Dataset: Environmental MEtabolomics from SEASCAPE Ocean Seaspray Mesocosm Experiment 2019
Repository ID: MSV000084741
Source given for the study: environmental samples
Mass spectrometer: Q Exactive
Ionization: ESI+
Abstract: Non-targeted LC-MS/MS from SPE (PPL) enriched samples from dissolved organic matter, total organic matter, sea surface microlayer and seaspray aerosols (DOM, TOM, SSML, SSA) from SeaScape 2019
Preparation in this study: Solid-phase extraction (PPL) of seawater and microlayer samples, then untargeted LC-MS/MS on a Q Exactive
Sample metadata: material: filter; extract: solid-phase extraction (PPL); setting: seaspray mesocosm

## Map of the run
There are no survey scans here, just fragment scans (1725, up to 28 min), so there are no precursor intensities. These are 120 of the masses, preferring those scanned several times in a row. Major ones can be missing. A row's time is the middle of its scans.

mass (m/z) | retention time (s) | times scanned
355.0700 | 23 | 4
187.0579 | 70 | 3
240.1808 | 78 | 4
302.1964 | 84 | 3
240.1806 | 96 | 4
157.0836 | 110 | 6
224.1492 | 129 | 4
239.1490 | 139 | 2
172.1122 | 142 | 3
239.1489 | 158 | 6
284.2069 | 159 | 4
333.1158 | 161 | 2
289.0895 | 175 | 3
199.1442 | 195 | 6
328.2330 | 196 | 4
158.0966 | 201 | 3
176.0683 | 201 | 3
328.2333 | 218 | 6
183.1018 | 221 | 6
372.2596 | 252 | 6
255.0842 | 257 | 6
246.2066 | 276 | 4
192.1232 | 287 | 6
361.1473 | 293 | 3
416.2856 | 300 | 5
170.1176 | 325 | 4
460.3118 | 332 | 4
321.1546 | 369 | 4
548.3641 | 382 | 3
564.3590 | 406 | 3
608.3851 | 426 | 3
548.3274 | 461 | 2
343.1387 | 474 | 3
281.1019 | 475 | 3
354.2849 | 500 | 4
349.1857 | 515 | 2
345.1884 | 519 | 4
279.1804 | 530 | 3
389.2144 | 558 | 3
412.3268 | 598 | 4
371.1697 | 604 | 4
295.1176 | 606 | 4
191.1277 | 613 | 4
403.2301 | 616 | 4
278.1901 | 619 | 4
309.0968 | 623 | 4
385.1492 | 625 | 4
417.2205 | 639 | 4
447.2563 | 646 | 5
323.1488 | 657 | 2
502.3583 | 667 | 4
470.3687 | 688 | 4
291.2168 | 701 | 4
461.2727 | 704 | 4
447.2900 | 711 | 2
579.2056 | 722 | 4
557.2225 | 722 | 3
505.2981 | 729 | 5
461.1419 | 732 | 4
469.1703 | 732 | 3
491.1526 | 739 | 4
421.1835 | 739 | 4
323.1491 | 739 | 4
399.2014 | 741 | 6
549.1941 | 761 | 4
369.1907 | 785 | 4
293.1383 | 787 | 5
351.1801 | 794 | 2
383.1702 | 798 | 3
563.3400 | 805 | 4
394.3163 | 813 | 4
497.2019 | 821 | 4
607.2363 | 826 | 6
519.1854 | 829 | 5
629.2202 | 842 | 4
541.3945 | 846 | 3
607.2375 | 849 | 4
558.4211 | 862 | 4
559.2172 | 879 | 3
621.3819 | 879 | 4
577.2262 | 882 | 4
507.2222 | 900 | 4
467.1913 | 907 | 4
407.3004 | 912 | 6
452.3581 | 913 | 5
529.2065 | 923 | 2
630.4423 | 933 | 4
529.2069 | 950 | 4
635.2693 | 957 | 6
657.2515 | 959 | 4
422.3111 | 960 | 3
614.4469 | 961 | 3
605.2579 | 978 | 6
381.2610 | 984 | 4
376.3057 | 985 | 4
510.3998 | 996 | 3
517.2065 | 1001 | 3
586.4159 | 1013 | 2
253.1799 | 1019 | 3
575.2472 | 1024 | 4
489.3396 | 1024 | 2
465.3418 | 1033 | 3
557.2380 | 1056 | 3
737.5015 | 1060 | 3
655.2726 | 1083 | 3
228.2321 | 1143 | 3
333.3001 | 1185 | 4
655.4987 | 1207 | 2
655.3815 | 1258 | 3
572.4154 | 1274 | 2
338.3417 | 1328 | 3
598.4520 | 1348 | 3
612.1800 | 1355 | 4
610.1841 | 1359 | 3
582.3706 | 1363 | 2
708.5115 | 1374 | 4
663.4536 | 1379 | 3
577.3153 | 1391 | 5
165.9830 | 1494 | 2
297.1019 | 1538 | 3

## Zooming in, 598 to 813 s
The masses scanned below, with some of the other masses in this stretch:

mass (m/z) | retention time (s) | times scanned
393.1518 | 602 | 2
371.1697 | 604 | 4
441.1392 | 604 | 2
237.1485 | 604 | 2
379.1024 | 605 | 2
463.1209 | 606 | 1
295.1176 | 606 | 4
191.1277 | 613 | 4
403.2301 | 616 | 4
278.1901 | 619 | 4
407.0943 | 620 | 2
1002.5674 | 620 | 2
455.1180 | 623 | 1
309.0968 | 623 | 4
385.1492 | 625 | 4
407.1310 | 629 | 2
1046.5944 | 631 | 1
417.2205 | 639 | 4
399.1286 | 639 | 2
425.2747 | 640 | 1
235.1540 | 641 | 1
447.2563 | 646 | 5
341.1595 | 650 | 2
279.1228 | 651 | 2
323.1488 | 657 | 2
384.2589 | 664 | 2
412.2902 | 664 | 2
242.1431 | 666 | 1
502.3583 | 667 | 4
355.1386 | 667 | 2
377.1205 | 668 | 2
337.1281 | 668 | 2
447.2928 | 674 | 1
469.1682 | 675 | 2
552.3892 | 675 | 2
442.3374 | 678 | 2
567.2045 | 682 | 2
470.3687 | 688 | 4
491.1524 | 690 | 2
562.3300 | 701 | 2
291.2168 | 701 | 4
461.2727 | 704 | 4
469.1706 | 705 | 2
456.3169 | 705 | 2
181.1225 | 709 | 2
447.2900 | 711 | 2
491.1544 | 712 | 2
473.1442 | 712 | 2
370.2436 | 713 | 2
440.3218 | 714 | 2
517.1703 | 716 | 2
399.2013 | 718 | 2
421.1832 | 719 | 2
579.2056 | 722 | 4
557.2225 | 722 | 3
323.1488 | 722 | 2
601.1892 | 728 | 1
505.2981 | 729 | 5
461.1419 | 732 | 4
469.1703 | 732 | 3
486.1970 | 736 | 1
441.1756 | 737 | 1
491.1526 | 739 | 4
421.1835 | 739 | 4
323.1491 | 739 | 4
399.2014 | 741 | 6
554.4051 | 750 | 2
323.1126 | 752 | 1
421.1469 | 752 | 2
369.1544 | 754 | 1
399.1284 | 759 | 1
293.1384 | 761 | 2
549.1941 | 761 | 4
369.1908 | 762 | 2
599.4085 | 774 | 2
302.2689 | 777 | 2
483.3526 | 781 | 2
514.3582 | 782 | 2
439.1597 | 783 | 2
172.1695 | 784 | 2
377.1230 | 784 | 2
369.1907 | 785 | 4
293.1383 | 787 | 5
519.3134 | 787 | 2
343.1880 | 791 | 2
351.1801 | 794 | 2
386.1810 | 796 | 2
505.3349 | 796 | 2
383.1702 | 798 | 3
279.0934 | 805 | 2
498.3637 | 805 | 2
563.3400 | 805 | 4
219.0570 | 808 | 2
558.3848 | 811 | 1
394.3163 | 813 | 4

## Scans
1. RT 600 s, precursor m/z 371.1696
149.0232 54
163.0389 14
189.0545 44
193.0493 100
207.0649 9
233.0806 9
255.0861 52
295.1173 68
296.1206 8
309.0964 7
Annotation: Ion C18H27O8+, likely [M+H]+ of C18H26O8; structure open. Estimated probability 0.97. Class: Benzene and substituted derivatives.
Peaks:
  m/z 149.0232 C8H5O3+
  m/z 163.0389 C9H7O3+
  m/z 189.0545 C11H9O3+
  m/z 193.0493 C10H9O4+
  m/z 207.0649 C11H11O4+
  m/z 255.0861 C12H15O6+
  m/z 295.1173 C15H19O6+
  m/z 309.0964 C15H17O7+

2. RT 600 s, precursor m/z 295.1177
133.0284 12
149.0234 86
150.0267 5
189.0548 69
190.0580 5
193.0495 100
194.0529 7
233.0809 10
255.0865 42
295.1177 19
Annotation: Composition C15H19O6+; not identified further. Estimated probability 0.99. Class: Benzene and substituted derivatives.
Peaks:
  m/z 133.0284 C8H5O2+
  m/z 149.0234 C8H5O3+
  m/z 189.0548 C11H9O3+
  m/z 193.0495 C10H9O4+
  m/z 233.0809 C13H13O4+
  m/z 255.0865 C12H15O6+
  m/z 295.1177 C15H19O6+ precursor

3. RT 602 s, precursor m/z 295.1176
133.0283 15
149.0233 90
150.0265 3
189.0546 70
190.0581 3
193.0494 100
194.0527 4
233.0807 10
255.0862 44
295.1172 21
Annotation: Composition C15H19O6+; not identified further. Estimated probability 0.99. Class: Benzene and substituted derivatives.
Peaks:
  m/z 133.0283 C8H5O2+
  m/z 149.0233 C8H5O3+
  m/z 189.0546 C11H9O3+
  m/z 193.0494 C10H9O4+
  m/z 233.0807 C13H13O4+
  m/z 255.0862 C12H15O6+
  m/z 295.1172 C15H19O6+ precursor

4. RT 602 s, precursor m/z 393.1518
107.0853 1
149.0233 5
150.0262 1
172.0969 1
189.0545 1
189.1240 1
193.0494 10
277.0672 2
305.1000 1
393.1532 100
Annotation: Appears at about the same time as scan 1, and together they fit one molecule, C18H26O8, as [M+H]+ there and [M+Na]+ here. The ion is then C18H26NaO8+.
Peaks:
  m/z 107.0853 C8H11+
  m/z 149.0233 C8H5O3+
  m/z 189.0545 C11H9O3+
  m/z 189.1240 C11H18NaO+
  m/z 193.0494 C10H9O4+
  m/z 277.0672 C12H14NaO6+
  m/z 305.1000 C14H18NaO6+
  m/z 393.1532 C18H26NaO8+ precursor

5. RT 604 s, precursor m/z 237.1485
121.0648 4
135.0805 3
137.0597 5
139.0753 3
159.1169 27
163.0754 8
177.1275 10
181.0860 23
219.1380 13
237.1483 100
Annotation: Composition C14H21O3+; not identified further. Estimated probability 1.00.
Peaks:
  m/z 121.0648 C8H9O+
  m/z 135.0805 C9H11O+
  m/z 137.0597 C8H9O2+
  m/z 139.0753 C8H11O2+
  m/z 159.1169 C12H15+
  m/z 163.0754 C10H11O2+
  m/z 177.1275 C12H17O+
  m/z 181.0860 C10H13O3+
  m/z 219.1380 C14H19O2+
  m/z 237.1483 C14H21O3+ precursor

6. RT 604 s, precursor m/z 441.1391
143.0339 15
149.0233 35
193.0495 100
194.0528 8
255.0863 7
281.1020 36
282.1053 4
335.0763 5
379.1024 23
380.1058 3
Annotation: Ion C20H25O11+, likely [M+H]+ of C20H24O11; structure open. Estimated probability 0.89.
Peaks:
  m/z 143.0339 C6H7O4+
  m/z 149.0233 C8H5O3+
  m/z 193.0495 C10H9O4+
  m/z 255.0863 C12H15O6+
  m/z 281.1020 C14H17O6+
  m/z 335.0763 C16H15O8+
  m/z 379.1024 C18H19O9+

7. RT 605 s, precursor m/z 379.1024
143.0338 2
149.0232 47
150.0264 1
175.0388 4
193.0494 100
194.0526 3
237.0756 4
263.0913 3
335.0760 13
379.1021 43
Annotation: Best ion formula, uncertain: C18H19O9+. Estimated probability 0.76.
Peaks:
  m/z 149.0232 C8H5O3+
  m/z 193.0494 C10H9O4+
  m/z 237.0756 C12H13O5+
  m/z 335.0760 C16H15O8+
  m/z 379.1021 C18H19O9+ precursor

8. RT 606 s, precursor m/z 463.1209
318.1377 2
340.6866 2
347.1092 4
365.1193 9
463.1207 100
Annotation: Appears at about the same time as scan 6, and together they fit one molecule, C20H24O11, as [M+H]+ there and [M+Na]+ here. So this ion is probably C20H24NaO11+.

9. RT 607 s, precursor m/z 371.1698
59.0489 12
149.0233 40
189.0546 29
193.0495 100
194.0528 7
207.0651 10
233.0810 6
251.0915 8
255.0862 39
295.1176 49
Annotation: Ion C18H27O8+, likely [M+H]+ of C18H26O8; structure open. Estimated probability 0.97. Class: Benzene and substituted derivatives.
Peaks:
  m/z 59.0489 C3H7O+
  m/z 149.0233 C8H5O3+
  m/z 189.0546 C11H9O3+
  m/z 193.0495 C10H9O4+
  m/z 207.0651 C11H11O4+
  m/z 251.0915 C13H15O5+
  m/z 255.0862 C12H15O6+
  m/z 295.1176 C15H19O6+

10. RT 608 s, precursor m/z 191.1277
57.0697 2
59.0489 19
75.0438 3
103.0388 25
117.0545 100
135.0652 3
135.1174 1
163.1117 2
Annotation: Ion C9H19O4+, likely [M+H]+ of C9H18O4; structure open. Estimated probability 0.94.
Peaks:
  m/z 59.0489 C3H7O+
  m/z 103.0388 C4H7O3+
  m/z 117.0545 C5H9O3+

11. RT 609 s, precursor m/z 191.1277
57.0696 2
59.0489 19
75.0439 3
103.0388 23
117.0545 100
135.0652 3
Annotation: Ion C9H19O4+, likely [M+H]+ of C9H18O4; structure open. Estimated probability 0.94.
Peaks:
  m/z 59.0489 C3H7O+
  m/z 103.0388 C4H7O3+
  m/z 117.0545 C5H9O3+

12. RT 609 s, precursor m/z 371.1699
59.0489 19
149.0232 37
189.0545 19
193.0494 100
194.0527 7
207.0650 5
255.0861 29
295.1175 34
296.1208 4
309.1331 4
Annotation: Ion C18H27O8+, likely [M+H]+ of C18H26O8; structure open. Estimated probability 0.97. Class: Benzene and substituted derivatives.
Peaks:
  m/z 59.0489 C3H7O+
  m/z 149.0232 C8H5O3+
  m/z 189.0545 C11H9O3+
  m/z 193.0494 C10H9O4+
  m/z 207.0650 C11H11O4+
  m/z 255.0861 C12H15O6+
  m/z 295.1175 C15H19O6+
  m/z 309.1331 C16H21O6+

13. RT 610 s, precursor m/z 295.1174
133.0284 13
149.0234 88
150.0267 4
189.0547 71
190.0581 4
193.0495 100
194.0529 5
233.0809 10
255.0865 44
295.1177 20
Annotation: Composition C15H19O6+; not identified further. Estimated probability 0.99. Class: Benzene and substituted derivatives.
Peaks:
  m/z 133.0284 C8H5O2+
  m/z 149.0234 C8H5O3+
  m/z 189.0547 C11H9O3+
  m/z 193.0495 C10H9O4+
  m/z 233.0809 C13H13O4+
  m/z 255.0865 C12H15O6+
  m/z 295.1177 C15H19O6+ precursor

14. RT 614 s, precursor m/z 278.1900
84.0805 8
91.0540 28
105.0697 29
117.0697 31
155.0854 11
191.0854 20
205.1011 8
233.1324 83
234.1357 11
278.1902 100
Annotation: [M+H]+ of Amitriptyline (C20H23N); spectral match. CN(C)CCC=C1c2ccccc2CCc2ccccc21. Compound class: Benzenoids / Dibenzocycloheptenes.
Peaks:
  m/z 84.0805 C5H10N+
  m/z 91.0540 C7H7+ benzyl/tropylium
  m/z 105.0697 C8H9+
  m/z 117.0697 C9H9+
  m/z 155.0854 C12H11+
  m/z 191.0854 C15H11+
  m/z 205.1011 C16H13+ from *C=C1c2ccccc2CCc2ccccc21
  m/z 233.1324 C18H17+
  m/z 278.1902 C20H24N+ precursor

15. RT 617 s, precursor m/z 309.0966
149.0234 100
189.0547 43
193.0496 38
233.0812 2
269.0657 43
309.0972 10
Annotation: Composition C15H17O7+; not identified further. Estimated probability 0.99.
Peaks:
  m/z 149.0234 C8H5O3+
  m/z 189.0547 C11H9O3+
  m/z 193.0496 C10H9O4+
  m/z 269.0657 C12H13O7+
  m/z 309.0972 C15H17O7+ precursor

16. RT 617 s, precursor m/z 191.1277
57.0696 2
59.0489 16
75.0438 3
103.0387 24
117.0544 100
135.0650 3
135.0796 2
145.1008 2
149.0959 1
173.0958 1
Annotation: Ion C9H19O4+, likely [M+H]+ of C9H18O4; structure open. Estimated probability 0.95.
Peaks:
  m/z 59.0489 C3H7O+
  m/z 103.0387 C4H7O3+
  m/z 117.0544 C5H9O3+

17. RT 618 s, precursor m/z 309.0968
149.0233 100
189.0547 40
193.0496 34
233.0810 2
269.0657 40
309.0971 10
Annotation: Composition C15H17O7+; not identified further. Estimated probability 0.99.
Peaks:
  m/z 149.0233 C8H5O3+
  m/z 189.0547 C11H9O3+
  m/z 193.0496 C10H9O4+
  m/z 269.0657 C12H13O7+
  m/z 309.0971 C15H17O7+ precursor

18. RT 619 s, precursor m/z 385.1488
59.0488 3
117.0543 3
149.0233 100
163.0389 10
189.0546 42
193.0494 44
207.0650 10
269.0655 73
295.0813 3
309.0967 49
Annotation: Ion C18H25O9+, likely [M+H]+ of C18H24O9; structure open. Estimated probability 0.94. Class: Benzene and substituted derivatives.
Peaks:
  m/z 149.0233 C8H5O3+
  m/z 163.0389 C9H7O3+
  m/z 189.0546 C11H9O3+
  m/z 193.0494 C10H9O4+
  m/z 207.0650 C11H11O4+
  m/z 269.0655 C12H13O7+
  m/z 309.0967 C15H17O7+

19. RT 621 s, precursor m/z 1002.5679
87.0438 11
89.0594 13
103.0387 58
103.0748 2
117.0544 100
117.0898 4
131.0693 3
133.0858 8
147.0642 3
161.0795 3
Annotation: Fragments with one fitting formula: 133.0858 C6H13O3+, 117.0544 C5H9O3+, 103.0387 C4H7O3+, 89.0594 C4H9O2+, 87.0438 C4H7O2+.

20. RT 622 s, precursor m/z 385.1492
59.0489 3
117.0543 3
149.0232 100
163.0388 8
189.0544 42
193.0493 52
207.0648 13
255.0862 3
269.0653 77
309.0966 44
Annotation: Ion C18H25O9+, likely [M+H]+ of C18H24O9; structure open. Estimated probability 0.94. Class: Benzene and substituted derivatives.
Peaks:
  m/z 149.0232 C8H5O3+
  m/z 163.0388 C9H7O3+
  m/z 189.0544 C11H9O3+
  m/z 193.0493 C10H9O4+
  m/z 207.0648 C11H11O4+
  m/z 269.0653 C12H13O7+
  m/z 309.0966 C15H17O7+

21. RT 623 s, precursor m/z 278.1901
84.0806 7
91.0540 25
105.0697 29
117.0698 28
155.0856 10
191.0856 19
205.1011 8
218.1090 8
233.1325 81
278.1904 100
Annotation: [M+H]+ of Amitriptyline (C20H23N); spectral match. CN(C)CCC=C1c2ccccc2CCc2ccccc21. (Benzenoids > Dibenzocycloheptenes).
Peaks:
  m/z 84.0806 C5H10N+
  m/z 91.0540 C7H7+ benzyl/tropylium
  m/z 105.0697 C8H9+
  m/z 117.0698 C9H9+
  m/z 155.0856 C12H11+
  m/z 191.0856 C15H11+
  m/z 205.1011 C16H13+ from *C=C1c2ccccc2CCc2ccccc21
  m/z 233.1325 C18H17+
  m/z 278.1904 C20H24N+ precursor

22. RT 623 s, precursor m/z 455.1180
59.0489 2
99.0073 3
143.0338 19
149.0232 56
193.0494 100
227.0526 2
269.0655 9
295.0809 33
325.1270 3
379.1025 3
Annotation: Ion C20H23O12+, likely [M+H]+ of C20H22O12; structure open. Estimated probability 0.73.
Peaks:
  m/z 143.0338 C6H7O4+
  m/z 149.0232 C8H5O3+
  m/z 193.0494 C10H9O4+
  m/z 269.0655 C12H13O7+
  m/z 295.0809 C14H15O7+

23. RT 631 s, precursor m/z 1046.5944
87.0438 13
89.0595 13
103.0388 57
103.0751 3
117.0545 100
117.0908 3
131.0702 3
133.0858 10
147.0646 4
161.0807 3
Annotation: Fragments with one fitting formula: 133.0858 C6H13O3+, 117.0545 C5H9O3+, 103.0388 C4H7O3+, 89.0595 C4H9O2+, 87.0438 C4H7O2+.

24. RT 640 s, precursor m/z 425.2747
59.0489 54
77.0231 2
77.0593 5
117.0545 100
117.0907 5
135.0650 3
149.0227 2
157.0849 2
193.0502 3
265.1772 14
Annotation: Ion C20H41O9+, likely [M+H]+ of C20H40O9; structure open. Estimated probability 0.75.
Candidates for C20H40O9 [M+H]+, with the chance of each:
  0.08 CC(O)COC(C)COC(C)COC(C)COC(C)COC(C)COCC(=O)O (in silico)
  0.07 CC(CO)OCC(C)OCC(C)OCC(C)OCC(C)OCC(C)OCC(=O)O (in silico)
  0.03 CC(O)COC(C)COC(C)COC(C)COC(C)COC(C)COC(=O)CO (in silico)
  0.03 COC(C)COC(C)COC(C)COC(=O)OCC(C)OCC(C)OCC(C)O
  0.79 not listed
Peaks:
  m/z 59.0489 C3H7O+
  m/z 77.0593 C3H9O2+
  m/z 117.0545 C5H9O3+
  m/z 117.0907 C6H13O2+

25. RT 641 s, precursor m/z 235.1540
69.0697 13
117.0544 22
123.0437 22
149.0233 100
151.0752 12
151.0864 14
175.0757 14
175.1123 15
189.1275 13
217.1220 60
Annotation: Best ion formula, uncertain: C11H23O5+. This spectrum alone may not be enough to confirm it.

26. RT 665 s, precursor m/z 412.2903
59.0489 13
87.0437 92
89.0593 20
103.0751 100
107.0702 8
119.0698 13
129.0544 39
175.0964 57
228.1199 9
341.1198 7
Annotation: Ion C19H42NO8+, likely [M+NH4]+ of C19H38O8; structure open. Another ion of the same compound would help confirm this. Estimated probability 0.75.
Peaks:
  m/z 59.0489 C3H7O+
  m/z 87.0437 C4H7O2+
  m/z 89.0593 C4H9O2+
  m/z 103.0751 C5H11O2+
  m/z 107.0702 C4H11O3+
  m/z 119.0698 C5H11O3+
  m/z 129.0544 C6H9O3+
  m/z 175.0964 C8H15O4+

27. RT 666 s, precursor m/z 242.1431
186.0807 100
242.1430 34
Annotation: [M+H]+ of C10H19N5S, probably Terbutryn, CCNc1nc(NC(C)(C)C)nc(SC)n1. Estimated probability 0.87. Class: Triazines. This scan alone may not settle the call.
Candidates for C10H19N5S [M+H]+, with the chance of each:
  0.87 Terbutryn, CCNc1nc(NC(C)(C)C)nc(SC)n1
  0.13 not listed
Peaks:
  m/z 186.0807 C6H12N5S+ from *Nc1nc(NCC)nc(SC)n1
  m/z 242.1430 C10H20N5S+ precursor

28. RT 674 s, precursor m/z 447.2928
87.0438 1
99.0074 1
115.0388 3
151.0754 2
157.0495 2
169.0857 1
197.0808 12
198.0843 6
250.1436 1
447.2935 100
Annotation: [M+Na]+ of C21H44O8, probably PPG (7), CC(O)COC(C)COC(C)COC(C)COC(C)COC(C)COC(C)CO. Estimated probability 0.80. Class: Organooxygen compounds. Another ion of the same compound would help confirm this.
Peaks:
  m/z 87.0438 C4H7O2+
  m/z 99.0074 C4H3O3+
  m/z 115.0388 C5H7O3+
  m/z 151.0754 C9H11O2+
  m/z 157.0495 C7H9O4+
  m/z 169.0857 C9H13O3+
  m/z 197.0808 C10H13O4+
  m/z 447.2935 C21H44NaO8+ precursor

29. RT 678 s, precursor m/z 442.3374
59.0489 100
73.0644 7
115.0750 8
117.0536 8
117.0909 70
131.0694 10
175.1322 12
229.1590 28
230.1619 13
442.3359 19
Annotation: Comes out with scan 28, and together they fit one molecule, C21H44O8, as [M+Na]+ there and [M+NH4]+ here. [M+NH4]+ of C21H44O8, probably PPG (7), CC(O)COC(C)COC(C)COC(C)COC(C)COC(C)COC(C)CO. Estimated probability 0.83. Class: Organooxygen compounds.
Candidates for C21H44O8 [M+NH4]+, with the chance of each:
  0.83 PPG (7), CC(O)COC(C)COC(C)COC(C)COC(C)COC(C)COC(C)CO
  0.17 not listed
Peaks:
  m/z 59.0489 C3H7O+
  m/z 73.0644 C4H9O+
  m/z 115.0750 C6H11O2+
  m/z 117.0909 C6H13O2+
  m/z 131.0694 C6H11O3+
  m/z 175.1322 C9H19O3+
  m/z 229.1590 C16H21O+
  m/z 442.3359 C21H48NO8+ precursor

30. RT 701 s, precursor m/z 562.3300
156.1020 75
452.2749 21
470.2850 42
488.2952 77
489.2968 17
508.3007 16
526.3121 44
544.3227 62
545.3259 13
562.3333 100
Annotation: Fragments with one fitting formula: 156.1020 C8H14NO2+.

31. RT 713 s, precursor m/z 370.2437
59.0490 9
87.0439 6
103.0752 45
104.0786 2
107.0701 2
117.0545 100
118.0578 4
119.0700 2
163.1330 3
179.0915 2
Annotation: Ion C16H36NO8+, likely [M+NH4]+ of C16H32O8; structure open. Estimated probability 0.99.
Peaks:
  m/z 59.0490 C3H7O+
  m/z 87.0439 C4H7O2+
  m/z 103.0752 C5H11O2+
  m/z 117.0545 C5H9O3+

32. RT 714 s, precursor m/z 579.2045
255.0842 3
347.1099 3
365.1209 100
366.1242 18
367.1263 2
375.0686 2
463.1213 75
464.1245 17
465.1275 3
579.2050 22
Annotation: Ion C26H36NaO13+, likely [M+Na]+ of C26H36O13; structure open. Estimated probability 0.95.
Peaks:
  m/z 365.1209 C16H22NaO8+
  m/z 463.1213 C20H24NaO11+
  m/z 579.2050 C26H36NaO13+ precursor

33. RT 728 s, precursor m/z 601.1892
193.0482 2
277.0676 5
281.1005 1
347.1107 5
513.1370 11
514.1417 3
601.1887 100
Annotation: Ion C28H34NaO13+, likely [M+Na]+ of C28H34O13; structure open. Estimated probability 0.94.
Candidates for C28H34O13 [M+Na]+, with the chance of each:
  0.28 O=C(OCCOCCO)c1ccccc1C(=O)OCCOCCOC(=O)c1ccccc1C(=O)OCCOCCO
  0.13 O=C(OCCOCCO)c1ccc(C(=O)OCCOCCOC(=O)c2ccc(C(=O)OCCOCCO)cc2)cc1 (in silico)
  0.59 not listed
Peaks:
  m/z 277.0676 C12H14NaO6+
  m/z 347.1107 C16H20NaO7+
  m/z 513.1370 C24H26NaO11+
  m/z 601.1887 C28H34NaO13+ precursor

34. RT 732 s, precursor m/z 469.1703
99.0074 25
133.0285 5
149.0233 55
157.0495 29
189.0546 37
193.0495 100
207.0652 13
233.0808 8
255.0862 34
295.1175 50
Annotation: Ion C22H29O11+, likely [M+H]+ of C22H28O11; structure open. Estimated probability 0.85.
Peaks:
  m/z 99.0074 C4H3O3+
  m/z 133.0285 C8H5O2+
  m/z 149.0233 C8H5O3+
  m/z 157.0495 C7H9O4+
  m/z 189.0546 C11H9O3+
  m/z 193.0495 C10H9O4+
  m/z 207.0652 C11H11O4+
  m/z 233.0808 C13H13O4+
  m/z 255.0862 C12H15O6+
  m/z 295.1175 C15H19O6+

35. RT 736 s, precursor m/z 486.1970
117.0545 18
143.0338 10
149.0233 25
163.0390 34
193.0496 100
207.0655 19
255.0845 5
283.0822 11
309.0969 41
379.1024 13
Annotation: Appears at about the same time as scan 34, and the two masses fit one molecule, C22H28O11, as [M+H]+ there and [M+NH4]+ here. That would make the ion C22H32NO11+.
Peaks:
  m/z 117.0545 C5H9O3+
  m/z 143.0338 C6H7O4+
  m/z 149.0233 C8H5O3+
  m/z 163.0390 C9H7O3+
  m/z 193.0496 C10H9O4+
  m/z 207.0655 C11H11O4+
  m/z 309.0969 C15H17O7+

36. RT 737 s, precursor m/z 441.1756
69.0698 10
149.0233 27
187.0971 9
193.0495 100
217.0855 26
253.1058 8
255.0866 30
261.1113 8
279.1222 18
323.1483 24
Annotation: Ion C21H29O10+, likely [M+H]+ of C21H28O10; structure open. Estimated probability 0.72.
Peaks:
  m/z 69.0698 C5H9+
  m/z 149.0233 C8H5O3+
  m/z 187.0971 C9H15O4+
  m/z 193.0495 C10H9O4+
  m/z 217.0855 C13H13O3+
  m/z 255.0866 C12H15O6+
  m/z 261.1113 C15H17O4+
  m/z 279.1222 C15H19O5+
  m/z 323.1483 C17H23O6+

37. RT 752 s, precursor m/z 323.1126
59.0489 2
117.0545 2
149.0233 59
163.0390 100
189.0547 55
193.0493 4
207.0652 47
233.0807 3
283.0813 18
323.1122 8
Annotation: Best ion formula, uncertain: C16H19O7+. Estimated probability 0.74.
Peaks:
  m/z 149.0233 C8H5O3+
  m/z 163.0390 C9H7O3+
  m/z 189.0547 C11H9O3+
  m/z 193.0493 C10H9O4+
  m/z 207.0652 C11H11O4+
  m/z 283.0813 C13H15O7+
  m/z 323.1122 C16H19O7+ precursor

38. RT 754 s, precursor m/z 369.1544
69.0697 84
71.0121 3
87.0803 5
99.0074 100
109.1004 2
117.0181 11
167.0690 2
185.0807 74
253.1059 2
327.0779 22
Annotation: Composition C18H25O8+; not identified further. Estimated probability 0.95.
Peaks:
  m/z 69.0697 C5H9+
  m/z 87.0803 C5H11O+
  m/z 99.0074 C4H3O3+
  m/z 117.0181 C4H5O4+
  m/z 185.0807 C9H13O4+

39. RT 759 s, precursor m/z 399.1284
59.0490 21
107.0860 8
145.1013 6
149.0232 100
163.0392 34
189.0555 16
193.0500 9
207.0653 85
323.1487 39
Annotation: Ion C18H23O10+, likely [M+H]+ of C18H22O10; structure open. This scan alone may not settle the call. Estimated probability 0.88.
Peaks:
  m/z 59.0490 C3H7O+
  m/z 107.0860 C8H11+
  m/z 145.1013 C11H13+
  m/z 149.0232 C8H5O3+
  m/z 163.0392 C9H7O3+
  m/z 189.0555 C11H9O3+
  m/z 193.0500 C10H9O4+
  m/z 207.0653 C11H11O4+

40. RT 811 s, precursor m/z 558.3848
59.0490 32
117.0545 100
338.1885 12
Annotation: Ion C26H56NO11+, likely [M+NH4]+ of C26H52O11; structure open. Another ion of the same compound would help confirm this. Estimated probability 0.75.
Peaks:
  m/z 59.0490 C3H7O+
  m/z 117.0545 C5H9O3+

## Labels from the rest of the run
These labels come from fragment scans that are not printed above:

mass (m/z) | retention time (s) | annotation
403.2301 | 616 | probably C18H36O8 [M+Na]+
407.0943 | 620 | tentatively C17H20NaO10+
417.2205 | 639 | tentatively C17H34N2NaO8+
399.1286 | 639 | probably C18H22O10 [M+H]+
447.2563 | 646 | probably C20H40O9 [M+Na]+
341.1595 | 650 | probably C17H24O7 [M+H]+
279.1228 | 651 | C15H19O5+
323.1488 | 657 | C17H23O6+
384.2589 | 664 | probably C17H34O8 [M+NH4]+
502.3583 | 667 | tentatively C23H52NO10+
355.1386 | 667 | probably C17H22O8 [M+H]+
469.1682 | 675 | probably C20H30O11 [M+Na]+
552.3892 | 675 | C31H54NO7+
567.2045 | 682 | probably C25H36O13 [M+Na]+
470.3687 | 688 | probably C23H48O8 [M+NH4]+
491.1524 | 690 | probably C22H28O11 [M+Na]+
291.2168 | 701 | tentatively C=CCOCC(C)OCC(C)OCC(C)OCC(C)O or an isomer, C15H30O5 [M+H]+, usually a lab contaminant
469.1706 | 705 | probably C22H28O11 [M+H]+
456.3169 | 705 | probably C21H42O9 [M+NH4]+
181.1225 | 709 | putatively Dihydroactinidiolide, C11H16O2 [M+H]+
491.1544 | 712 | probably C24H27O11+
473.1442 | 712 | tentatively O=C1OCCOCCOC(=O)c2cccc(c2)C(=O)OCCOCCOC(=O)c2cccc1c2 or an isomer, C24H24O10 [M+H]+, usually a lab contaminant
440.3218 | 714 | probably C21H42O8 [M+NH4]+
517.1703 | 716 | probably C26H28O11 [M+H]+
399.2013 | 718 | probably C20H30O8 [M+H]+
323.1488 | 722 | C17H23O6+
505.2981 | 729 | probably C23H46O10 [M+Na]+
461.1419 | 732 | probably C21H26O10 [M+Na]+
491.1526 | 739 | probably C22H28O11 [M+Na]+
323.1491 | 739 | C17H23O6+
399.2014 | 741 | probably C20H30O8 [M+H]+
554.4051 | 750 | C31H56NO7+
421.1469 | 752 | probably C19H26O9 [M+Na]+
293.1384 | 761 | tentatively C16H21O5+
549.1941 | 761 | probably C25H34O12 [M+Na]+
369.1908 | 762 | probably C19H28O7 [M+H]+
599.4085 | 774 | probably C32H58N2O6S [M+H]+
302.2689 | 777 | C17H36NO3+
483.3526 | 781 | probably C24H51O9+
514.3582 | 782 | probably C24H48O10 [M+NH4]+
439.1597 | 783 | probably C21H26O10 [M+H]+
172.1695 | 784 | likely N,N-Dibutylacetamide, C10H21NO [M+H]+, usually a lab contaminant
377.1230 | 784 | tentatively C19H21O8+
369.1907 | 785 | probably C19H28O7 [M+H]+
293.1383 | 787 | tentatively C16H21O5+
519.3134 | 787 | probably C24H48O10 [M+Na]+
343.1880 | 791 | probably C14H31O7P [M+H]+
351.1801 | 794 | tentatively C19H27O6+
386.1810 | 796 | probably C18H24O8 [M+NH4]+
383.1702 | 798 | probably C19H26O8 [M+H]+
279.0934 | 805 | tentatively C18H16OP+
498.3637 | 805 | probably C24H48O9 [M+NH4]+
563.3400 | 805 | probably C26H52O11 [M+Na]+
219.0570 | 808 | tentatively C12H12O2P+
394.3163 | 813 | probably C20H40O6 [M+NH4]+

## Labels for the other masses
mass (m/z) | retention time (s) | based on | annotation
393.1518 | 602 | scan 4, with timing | probably [M+Na]+ of the molecule that gives 371.1697 (C18H26O8)
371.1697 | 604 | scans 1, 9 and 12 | probably C18H26O8 [M+H]+
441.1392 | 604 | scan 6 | probably C20H24O11 [M+H]+
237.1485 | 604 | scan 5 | C14H21O3+
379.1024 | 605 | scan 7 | tentatively C18H19O9+
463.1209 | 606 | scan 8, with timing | probably [M+Na]+ of the molecule that gives 441.1392 (C20H24O11)
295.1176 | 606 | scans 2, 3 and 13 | C15H19O6+
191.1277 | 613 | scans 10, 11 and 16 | probably C9H18O4 [M+H]+
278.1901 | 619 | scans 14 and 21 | putatively Amitriptyline, C20H23N [M+H]+
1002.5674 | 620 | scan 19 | not assigned
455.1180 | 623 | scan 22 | probably C20H22O12 [M+H]+
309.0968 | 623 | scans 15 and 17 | C15H17O7+
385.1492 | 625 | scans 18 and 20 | probably C18H24O9 [M+H]+
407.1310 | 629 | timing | probably [M+Na]+ of the molecule that gives 385.1492 (C18H24O9)
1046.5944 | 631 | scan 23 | not assigned
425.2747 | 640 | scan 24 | probably C20H40O9 [M+H]+
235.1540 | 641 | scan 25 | tentatively C11H23O5+
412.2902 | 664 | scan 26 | probably C19H38O8 [M+NH4]+
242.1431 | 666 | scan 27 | likely Terbutryn, C10H19N5S [M+H]+
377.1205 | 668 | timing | probably [M+Na]+ of the molecule that gives 355.1386 (C17H22O8)
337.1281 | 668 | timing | probably [M+H-H2O]+ of the molecule that gives 355.1386 (C17H22O8)
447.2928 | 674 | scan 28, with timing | probably [M+Na]+ of the molecule that gives 442.3374 (likely PPG (7)), usually a lab contaminant
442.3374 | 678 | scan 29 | likely PPG (7), C21H44O8 [M+NH4]+, usually a lab contaminant
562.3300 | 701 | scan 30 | not assigned
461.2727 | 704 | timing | probably [M+Na]+ of the molecule that gives 456.3169 (C21H42O9)
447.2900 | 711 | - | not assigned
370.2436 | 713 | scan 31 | probably C16H32O8 [M+NH4]+
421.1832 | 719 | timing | probably [M+Na]+ of the molecule that gives 399.2013 (C20H30O8)
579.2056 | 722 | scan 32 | probably C26H36O13 [M+Na]+
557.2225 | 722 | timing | probably [M+H]+ of the molecule that gives 579.2056 (C26H36O13)
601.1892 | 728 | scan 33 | probably C28H34O13 [M+Na]+
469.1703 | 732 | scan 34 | probably C22H28O11 [M+H]+
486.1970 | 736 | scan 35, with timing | probably [M+NH4]+ of the molecule that gives 469.1703 (C22H28O11)
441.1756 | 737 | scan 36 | probably C21H28O10 [M+H]+
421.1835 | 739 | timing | probably [M+Na]+ of the molecule that gives 399.2014 (C20H30O8)
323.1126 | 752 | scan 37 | tentatively C16H19O7+
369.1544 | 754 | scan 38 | C18H25O8+
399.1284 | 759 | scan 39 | probably C18H22O10 [M+H]+
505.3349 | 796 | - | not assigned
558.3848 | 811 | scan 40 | probably C26H52O11 [M+NH4]+

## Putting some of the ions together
- At 604 s, 2 masses probably come from one molecule, C18H26O8: 371.1697 [M+H]+ and 393.1518 [M+Na]+.
- At 604 s, 2 masses probably come from one molecule, C20H24O11: 441.1392 [M+H]+ and 463.1209 [M+Na]+.
- At 625 s, 2 masses probably come from one molecule, C18H24O9: 385.1492 [M+H]+ and 407.1310 [M+Na]+.
- At 667 s, 3 masses probably come from one molecule, C17H22O8: 355.1386 [M+H]+, 377.1205 [M+Na]+ and 337.1281 [M+H-H2O]+.
- At 678 s, 2 masses probably come from one molecule, likely PPG (7) (C21H44O8), usually a lab contaminant: 442.3374 [M+NH4]+ and 447.2928 [M+Na]+.
- At 705 s, 2 masses probably come from one molecule, C21H42O9: 456.3169 [M+NH4]+ and 461.2727 [M+Na]+.
- At 718 s, 2 masses probably come from one molecule, C20H30O8: 399.2013 [M+H]+ and 421.1832 [M+Na]+.
- At 722 s, 2 masses probably come from one molecule, C26H36O13: 579.2056 [M+Na]+ and 557.2225 [M+H]+.
- At 732 s, 2 masses probably come from one molecule, C22H28O11: 469.1703 [M+H]+ and 486.1970 [M+NH4]+.
- At 741 s, 2 masses probably come from one molecule, C20H30O8: 399.2014 [M+H]+ and 421.1835 [M+Na]+.